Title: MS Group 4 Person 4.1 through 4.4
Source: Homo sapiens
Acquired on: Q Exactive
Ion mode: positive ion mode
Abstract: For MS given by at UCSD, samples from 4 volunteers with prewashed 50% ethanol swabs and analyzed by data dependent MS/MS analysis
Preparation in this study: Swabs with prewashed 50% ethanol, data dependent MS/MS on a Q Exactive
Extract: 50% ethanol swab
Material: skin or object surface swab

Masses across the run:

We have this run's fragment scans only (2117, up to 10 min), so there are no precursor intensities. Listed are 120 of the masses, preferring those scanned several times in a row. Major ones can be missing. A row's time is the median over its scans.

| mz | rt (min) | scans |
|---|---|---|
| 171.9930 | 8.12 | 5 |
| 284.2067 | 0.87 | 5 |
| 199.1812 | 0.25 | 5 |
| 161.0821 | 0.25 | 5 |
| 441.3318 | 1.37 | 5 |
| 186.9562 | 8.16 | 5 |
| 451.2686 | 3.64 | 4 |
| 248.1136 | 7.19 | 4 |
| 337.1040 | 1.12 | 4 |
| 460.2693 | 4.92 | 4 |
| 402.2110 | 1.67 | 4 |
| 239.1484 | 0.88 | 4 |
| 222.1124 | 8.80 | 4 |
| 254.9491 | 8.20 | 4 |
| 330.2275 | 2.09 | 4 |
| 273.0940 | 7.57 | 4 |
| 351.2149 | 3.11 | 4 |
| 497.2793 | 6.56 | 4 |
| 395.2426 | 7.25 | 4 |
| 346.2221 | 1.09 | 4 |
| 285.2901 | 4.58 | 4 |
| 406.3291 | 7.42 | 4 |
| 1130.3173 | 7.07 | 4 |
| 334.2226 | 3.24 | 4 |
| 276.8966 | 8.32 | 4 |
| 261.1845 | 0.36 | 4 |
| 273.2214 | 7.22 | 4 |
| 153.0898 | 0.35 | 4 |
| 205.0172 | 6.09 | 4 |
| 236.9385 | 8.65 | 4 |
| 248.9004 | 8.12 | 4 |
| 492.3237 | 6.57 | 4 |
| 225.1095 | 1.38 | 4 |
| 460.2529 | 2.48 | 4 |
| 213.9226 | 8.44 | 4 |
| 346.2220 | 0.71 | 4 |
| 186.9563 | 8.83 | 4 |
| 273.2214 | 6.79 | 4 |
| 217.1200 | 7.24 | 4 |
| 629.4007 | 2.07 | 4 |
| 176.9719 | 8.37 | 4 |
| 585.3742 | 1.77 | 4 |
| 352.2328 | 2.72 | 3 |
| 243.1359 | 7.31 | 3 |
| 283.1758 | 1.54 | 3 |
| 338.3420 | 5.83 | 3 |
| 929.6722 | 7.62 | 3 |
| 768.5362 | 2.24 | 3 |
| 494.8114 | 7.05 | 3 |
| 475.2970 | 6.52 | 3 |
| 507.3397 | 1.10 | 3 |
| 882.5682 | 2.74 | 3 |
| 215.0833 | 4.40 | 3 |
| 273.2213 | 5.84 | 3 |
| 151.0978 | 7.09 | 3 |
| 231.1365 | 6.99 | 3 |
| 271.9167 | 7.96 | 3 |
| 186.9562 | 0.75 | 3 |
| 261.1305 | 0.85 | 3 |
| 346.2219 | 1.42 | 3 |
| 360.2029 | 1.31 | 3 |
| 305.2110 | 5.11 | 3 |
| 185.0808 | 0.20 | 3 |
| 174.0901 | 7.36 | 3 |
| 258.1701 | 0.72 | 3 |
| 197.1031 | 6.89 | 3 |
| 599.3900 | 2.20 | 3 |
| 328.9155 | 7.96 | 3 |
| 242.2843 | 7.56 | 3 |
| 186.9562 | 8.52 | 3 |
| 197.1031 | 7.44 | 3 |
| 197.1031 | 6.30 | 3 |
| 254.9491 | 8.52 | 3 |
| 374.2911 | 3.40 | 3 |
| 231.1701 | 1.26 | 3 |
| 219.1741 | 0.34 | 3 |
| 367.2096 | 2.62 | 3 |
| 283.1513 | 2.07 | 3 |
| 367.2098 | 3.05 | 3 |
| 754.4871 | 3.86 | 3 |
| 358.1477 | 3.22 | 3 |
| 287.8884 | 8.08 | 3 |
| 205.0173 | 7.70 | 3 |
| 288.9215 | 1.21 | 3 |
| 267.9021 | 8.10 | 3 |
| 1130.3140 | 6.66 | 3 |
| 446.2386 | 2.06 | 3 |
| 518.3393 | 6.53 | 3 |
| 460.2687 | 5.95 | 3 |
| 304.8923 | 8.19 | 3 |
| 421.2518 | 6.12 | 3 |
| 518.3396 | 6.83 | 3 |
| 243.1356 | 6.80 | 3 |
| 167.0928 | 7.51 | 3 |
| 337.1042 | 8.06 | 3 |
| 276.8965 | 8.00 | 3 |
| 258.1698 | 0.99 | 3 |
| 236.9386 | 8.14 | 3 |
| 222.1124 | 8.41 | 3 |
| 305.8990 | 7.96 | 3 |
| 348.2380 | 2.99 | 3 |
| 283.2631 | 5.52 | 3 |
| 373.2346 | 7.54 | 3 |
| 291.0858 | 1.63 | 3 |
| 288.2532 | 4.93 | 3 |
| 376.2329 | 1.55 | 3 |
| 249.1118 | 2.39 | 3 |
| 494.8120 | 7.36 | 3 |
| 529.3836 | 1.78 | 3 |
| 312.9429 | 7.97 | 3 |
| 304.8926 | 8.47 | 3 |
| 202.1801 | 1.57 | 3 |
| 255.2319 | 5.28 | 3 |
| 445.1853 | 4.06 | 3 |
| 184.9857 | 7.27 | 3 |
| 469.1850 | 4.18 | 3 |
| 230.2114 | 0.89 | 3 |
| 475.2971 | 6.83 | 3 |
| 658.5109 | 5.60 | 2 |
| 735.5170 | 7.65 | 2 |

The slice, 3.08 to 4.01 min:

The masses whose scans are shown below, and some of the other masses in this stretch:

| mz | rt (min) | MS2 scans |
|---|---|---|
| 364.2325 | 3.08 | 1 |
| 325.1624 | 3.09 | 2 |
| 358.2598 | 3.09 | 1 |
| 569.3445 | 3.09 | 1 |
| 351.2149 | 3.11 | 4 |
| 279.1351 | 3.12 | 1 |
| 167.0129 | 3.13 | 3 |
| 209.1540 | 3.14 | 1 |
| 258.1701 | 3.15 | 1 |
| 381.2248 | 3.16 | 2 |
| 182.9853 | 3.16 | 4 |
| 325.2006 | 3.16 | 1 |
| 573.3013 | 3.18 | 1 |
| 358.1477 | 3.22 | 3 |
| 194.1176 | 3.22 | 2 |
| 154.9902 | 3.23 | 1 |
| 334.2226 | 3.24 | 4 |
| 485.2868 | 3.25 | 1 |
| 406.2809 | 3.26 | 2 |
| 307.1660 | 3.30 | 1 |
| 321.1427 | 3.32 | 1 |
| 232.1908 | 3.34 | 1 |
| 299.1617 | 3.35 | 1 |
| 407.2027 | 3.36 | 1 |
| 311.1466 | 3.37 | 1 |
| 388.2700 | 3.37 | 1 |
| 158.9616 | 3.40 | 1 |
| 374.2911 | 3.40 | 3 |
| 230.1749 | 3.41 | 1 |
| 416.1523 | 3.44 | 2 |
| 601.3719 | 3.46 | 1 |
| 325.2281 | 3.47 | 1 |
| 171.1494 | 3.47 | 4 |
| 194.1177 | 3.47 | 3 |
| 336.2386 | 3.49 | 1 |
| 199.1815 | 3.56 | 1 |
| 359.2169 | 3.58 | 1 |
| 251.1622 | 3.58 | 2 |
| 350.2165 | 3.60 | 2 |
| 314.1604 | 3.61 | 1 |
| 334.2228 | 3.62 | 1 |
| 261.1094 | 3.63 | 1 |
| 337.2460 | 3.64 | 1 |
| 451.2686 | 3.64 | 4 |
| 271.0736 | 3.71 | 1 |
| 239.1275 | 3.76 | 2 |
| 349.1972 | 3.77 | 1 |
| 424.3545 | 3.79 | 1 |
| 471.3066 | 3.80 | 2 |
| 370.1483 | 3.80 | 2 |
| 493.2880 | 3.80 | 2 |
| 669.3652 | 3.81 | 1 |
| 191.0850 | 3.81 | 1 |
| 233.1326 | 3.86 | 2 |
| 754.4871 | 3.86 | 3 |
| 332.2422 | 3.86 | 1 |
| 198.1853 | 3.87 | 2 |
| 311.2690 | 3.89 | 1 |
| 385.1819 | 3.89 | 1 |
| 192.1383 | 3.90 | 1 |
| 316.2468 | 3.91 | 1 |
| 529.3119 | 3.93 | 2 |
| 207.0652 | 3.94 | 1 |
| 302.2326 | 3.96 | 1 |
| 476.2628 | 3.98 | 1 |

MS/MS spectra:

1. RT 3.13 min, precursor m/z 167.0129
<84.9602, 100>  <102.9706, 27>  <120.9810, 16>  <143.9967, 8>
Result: Reads as inorganic or metal-containing ion. (p = 0.80)

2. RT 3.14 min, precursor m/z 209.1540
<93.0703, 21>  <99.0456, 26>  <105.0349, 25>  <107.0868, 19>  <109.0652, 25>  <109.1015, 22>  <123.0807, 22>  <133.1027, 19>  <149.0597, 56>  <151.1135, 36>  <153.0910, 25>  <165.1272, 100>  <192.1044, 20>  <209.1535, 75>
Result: Composition C13H21O2+; not identified further. A better scan would help confirm this.

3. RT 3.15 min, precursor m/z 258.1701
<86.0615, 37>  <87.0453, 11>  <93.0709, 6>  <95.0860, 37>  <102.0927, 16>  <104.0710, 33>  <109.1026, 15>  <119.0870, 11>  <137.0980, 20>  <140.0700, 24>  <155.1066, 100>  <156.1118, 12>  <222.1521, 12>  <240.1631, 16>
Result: Composition C13H24NO4+; not identified further. A better scan would help confirm this. (p = 0.97).
Peaks:
  m/z 155.1066 C9H15O2+
  m/z 140.0700 C7H10NO2+
  m/z 104.0710 C4H10NO2+
  m/z 95.0860 C7H11+
  m/z 93.0709 C7H9+

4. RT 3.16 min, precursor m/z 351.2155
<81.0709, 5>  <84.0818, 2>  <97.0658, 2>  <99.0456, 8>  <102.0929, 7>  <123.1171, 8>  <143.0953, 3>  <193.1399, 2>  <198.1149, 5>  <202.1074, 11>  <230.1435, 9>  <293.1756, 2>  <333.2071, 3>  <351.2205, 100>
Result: By mass alone: 123.1171 C9H15+. No formula scored well. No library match.

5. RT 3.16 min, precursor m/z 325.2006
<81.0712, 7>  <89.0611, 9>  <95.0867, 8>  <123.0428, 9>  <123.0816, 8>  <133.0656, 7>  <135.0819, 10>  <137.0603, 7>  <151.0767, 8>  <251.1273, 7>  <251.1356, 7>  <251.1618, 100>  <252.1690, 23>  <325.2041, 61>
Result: By mass alone: 137.0603 C8H9O2+. No formula scored well. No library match.

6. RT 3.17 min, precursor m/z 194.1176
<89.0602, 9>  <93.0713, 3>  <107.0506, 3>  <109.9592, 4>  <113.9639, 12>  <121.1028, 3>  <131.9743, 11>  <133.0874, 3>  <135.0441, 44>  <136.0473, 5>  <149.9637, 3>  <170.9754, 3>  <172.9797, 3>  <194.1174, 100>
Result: Composition C11H16NO2+; not identified further. A better scan would help confirm this. (p = 0.94).
Peaks:
  m/z 194.1174 C11H16NO2+ (precursor)
  m/z 135.0441 C8H7O2+ (loss of C3H9N)

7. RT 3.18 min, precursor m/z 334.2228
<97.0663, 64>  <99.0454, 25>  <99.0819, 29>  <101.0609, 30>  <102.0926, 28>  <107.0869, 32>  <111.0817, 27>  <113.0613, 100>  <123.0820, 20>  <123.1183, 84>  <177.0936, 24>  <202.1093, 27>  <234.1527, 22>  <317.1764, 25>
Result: Tentative composition C16H32NO6+. Another ion of the same compound would help confirm this.

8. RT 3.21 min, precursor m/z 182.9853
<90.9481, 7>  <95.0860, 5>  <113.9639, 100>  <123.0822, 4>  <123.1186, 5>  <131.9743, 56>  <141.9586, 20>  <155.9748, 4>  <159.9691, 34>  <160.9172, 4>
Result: Reads as inorganic or metal-containing ion. A better scan would help confirm this. (p = 0.78)

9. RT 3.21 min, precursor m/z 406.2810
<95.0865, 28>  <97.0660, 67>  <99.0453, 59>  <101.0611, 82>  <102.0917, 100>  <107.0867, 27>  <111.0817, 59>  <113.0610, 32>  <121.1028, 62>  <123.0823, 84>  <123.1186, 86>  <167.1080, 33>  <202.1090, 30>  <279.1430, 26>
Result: By mass alone: 102.0917 C5H12NO+. No formula scored well. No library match.

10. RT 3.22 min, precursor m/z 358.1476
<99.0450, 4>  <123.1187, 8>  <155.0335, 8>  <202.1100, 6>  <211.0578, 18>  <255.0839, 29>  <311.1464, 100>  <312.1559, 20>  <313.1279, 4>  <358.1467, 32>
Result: Tentative formulas, best first: C20H24NO3S+ 0.31; C14H25NNaO8+ 0.11. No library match.

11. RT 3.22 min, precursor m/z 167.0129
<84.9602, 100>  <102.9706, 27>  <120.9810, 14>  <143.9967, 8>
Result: Reads as inorganic or metal-containing ion. (p = 0.80)

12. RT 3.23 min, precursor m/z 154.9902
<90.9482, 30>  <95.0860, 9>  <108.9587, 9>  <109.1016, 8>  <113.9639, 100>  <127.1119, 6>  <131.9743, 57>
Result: Reads as iron adduct ion (FeC4H7N2O+). (p = 0.92)

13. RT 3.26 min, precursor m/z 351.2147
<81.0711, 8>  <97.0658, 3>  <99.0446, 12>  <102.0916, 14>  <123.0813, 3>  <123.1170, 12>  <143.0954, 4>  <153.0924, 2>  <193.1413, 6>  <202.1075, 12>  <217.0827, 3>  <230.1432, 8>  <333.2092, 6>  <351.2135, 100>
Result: By mass alone: 123.1170 C9H15+, 123.0813 C8H11O+, 102.0916 C5H12NO+, 99.0446 C5H7O2+. No formula scored well. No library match.

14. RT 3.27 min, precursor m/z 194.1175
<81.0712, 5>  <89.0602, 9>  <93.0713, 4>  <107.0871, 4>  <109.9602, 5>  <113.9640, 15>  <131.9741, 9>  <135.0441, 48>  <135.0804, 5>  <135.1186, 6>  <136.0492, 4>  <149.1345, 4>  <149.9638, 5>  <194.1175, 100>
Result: Composition C11H16NO2+; not identified further. A better scan would help confirm this. (p = 0.98).
Peaks:
  m/z 194.1175 C11H16NO2+ (precursor)
  m/z 135.0804 C9H11O+ (loss of C2H5NO)
  m/z 135.0441 C8H7O2+ (loss of C3H9N)

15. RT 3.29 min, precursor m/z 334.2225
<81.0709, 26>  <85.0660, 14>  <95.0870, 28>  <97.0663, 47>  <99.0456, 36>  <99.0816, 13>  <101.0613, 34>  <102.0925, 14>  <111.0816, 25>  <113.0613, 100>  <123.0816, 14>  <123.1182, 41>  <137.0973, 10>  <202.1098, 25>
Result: Tentative composition C16H32NO6+. Another ion of the same compound would help confirm this.

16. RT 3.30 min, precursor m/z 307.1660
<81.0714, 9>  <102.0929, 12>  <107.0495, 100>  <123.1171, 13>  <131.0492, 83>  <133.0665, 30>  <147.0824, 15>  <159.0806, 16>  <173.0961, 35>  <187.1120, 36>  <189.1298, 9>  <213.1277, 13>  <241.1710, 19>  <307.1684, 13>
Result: By mass alone: 123.1171 C9H15+, 107.0495 C7H7O+. Tentative formulas, best first: C16H23N2O4+ 0.17. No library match.

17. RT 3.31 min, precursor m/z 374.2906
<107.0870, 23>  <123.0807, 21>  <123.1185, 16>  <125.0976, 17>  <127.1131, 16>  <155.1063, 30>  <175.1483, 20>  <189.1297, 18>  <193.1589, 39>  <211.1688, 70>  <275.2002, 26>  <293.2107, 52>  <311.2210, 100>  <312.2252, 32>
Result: Composition C20H40NO5+; not identified further. A better scan would help confirm this.

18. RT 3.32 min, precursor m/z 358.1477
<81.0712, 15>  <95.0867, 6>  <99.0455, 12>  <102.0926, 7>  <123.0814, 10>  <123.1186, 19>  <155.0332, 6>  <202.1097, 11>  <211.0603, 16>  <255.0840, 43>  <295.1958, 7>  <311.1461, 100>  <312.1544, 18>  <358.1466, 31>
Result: By mass alone: 123.0814 C8H11O+. Tentative formulas, best first: C20H24NO3S+ 0.13. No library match.

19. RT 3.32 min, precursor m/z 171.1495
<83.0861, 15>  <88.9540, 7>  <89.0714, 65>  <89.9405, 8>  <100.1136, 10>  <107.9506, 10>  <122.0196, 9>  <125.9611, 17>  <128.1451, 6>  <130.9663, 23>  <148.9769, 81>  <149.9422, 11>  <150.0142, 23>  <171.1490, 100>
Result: Tentative composition C9H19N2O+.

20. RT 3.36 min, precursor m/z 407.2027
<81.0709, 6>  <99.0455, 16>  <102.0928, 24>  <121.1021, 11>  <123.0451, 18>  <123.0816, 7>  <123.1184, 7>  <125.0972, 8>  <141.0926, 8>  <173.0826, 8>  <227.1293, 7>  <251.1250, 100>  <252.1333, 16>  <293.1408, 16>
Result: By mass alone: 173.0826 C9H9N4+, 121.1021 C9H13+. No formula scored well. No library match.

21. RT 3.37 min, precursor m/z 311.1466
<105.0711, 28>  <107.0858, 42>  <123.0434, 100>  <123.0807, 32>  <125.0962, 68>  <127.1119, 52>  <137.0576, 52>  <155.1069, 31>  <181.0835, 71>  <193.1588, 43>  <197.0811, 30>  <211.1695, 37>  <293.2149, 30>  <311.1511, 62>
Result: By mass alone: 155.1069 C9H15O2+, 127.1119 C8H15O+, 125.0962 C8H13O+, 123.0807 C8H11O+, 107.0858 C8H11+. No formula scored well. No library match.

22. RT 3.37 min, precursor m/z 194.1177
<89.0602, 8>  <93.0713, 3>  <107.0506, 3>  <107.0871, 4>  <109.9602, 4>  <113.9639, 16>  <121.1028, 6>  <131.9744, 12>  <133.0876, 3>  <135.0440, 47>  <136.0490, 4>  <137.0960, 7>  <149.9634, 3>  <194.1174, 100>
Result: Composition C11H16NO2+; not identified further. A better scan would help confirm this. (p = 0.98).
Peaks:
  m/z 194.1174 C11H16NO2+ (precursor)
  m/z 137.0960 C9H13O+ (loss of C2H3NO)
  m/z 135.0440 C8H7O2+ (loss of C3H9N)

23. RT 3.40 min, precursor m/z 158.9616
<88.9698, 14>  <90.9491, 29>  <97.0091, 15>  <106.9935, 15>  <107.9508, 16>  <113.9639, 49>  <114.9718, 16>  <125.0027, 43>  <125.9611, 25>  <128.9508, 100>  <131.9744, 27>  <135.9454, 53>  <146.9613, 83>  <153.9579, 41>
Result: Reads as salt cluster ion. (p = 0.80)

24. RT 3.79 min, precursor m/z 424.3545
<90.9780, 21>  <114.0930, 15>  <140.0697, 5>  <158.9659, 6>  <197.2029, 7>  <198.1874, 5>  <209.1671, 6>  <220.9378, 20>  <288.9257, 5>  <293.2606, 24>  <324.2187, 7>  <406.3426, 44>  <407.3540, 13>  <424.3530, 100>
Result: No formula scored well. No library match.

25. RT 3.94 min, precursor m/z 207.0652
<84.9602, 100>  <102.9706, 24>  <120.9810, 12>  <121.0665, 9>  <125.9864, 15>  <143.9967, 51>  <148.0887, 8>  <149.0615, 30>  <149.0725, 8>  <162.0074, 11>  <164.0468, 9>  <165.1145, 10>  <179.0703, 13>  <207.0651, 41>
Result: Tentative composition C11H11O4+. A better scan would help confirm this. Much of the strong signal is not assigned to this ion.

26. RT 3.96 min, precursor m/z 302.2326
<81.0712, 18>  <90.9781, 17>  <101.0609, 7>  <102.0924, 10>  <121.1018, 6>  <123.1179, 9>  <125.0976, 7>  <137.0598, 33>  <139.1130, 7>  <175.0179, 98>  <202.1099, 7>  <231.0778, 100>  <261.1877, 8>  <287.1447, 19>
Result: Tentative composition C16H32NO4+. Much of the strong signal is not assigned to this ion.

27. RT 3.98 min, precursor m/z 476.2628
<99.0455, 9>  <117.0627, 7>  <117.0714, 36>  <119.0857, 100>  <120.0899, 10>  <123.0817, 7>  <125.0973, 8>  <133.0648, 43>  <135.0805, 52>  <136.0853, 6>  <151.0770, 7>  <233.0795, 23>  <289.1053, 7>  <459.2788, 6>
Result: By mass alone: 135.0805 C9H11O+, 119.0857 C9H11+. No formula scored well. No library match.

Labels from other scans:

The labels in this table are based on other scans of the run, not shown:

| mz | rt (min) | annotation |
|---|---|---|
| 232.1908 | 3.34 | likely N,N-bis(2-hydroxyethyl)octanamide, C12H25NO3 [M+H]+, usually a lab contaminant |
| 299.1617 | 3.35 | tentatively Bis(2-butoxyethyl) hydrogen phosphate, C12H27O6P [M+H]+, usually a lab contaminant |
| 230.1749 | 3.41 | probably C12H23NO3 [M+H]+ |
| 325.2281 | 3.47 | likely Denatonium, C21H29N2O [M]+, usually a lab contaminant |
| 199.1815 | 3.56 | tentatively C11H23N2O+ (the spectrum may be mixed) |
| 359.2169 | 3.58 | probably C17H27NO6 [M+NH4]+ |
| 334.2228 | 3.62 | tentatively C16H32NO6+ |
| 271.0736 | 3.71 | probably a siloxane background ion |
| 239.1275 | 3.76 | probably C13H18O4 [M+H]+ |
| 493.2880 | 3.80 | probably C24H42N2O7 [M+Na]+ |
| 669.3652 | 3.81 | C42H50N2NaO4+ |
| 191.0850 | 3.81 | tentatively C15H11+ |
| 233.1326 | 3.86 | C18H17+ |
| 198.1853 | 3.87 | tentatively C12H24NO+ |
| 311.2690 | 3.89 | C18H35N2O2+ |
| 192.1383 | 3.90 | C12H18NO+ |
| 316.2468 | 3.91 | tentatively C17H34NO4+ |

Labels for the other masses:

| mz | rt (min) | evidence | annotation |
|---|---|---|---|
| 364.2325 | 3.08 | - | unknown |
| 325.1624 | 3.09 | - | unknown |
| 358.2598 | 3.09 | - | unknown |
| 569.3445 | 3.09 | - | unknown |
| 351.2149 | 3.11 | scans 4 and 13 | unknown |
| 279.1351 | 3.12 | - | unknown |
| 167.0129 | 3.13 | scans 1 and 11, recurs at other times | probably an inorganic or metal-containing ion (perhaps background, or a peak's tail) |
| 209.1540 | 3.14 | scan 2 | probably C13H21O2+ |
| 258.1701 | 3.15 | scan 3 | probably C13H24NO4+ |
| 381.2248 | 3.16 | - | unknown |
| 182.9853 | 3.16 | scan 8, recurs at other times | probably an inorganic or metal-containing ion (perhaps background, or a peak's tail) |
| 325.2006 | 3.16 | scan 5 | unknown |
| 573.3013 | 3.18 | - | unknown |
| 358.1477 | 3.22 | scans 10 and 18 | unknown |
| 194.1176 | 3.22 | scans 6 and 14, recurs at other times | probably C11H16NO2+ (perhaps background, or a peak's tail) |
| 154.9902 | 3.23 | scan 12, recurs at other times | probably an iron adduct ion (perhaps background, or a peak's tail) |
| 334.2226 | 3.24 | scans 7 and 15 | tentatively C16H32NO6+ |
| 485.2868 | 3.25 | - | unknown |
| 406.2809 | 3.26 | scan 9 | unknown |
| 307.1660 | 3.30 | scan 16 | unknown |
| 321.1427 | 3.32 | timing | probably [M+Na]+ of the molecule that gives 299.1617 (tentatively Bis(2-butoxyethyl) hydrogen phosphate), usually a lab contaminant |
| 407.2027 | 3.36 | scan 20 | unknown |
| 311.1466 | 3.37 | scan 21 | unknown |
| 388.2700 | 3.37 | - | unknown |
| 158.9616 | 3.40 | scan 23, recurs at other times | probably a salt cluster ion (perhaps background, or a peak's tail) |
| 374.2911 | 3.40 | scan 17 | probably C20H40NO5+ |
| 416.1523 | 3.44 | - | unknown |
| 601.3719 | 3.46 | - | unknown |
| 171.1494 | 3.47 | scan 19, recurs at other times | tentatively C9H19N2O+ (perhaps background, or a peak's tail) |
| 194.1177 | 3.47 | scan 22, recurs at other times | probably C11H16NO2+ (perhaps background, or a peak's tail) |
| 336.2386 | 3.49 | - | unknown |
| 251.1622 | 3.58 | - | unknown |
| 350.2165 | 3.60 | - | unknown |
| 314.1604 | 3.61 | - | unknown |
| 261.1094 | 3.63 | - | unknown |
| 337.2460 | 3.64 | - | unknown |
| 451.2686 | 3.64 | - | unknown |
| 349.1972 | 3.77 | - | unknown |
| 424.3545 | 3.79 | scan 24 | unknown |
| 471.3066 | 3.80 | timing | probably [M+H]+ of the molecule that gives 493.2880 (C24H42N2O7) |
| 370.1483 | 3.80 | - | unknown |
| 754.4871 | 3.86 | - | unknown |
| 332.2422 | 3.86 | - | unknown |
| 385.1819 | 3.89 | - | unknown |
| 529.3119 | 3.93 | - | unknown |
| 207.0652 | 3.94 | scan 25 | tentatively C11H11O4+ (the spectrum may be mixed) |
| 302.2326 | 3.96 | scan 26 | tentatively C16H32NO4+ (the spectrum may be mixed) |
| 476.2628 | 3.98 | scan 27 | unknown |

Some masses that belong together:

- At 3.35 min, 2 masses probably come from one molecule, tentatively Bis(2-butoxyethyl) hydrogen phosphate (C12H27O6P), usually a lab contaminant: 299.1617 [M+H]+ and 321.1427 [M+Na]+.
- At 3.80 min, 2 masses probably come from one molecule, C24H42N2O7: 493.2880 [M+Na]+ and 471.3066 [M+H]+.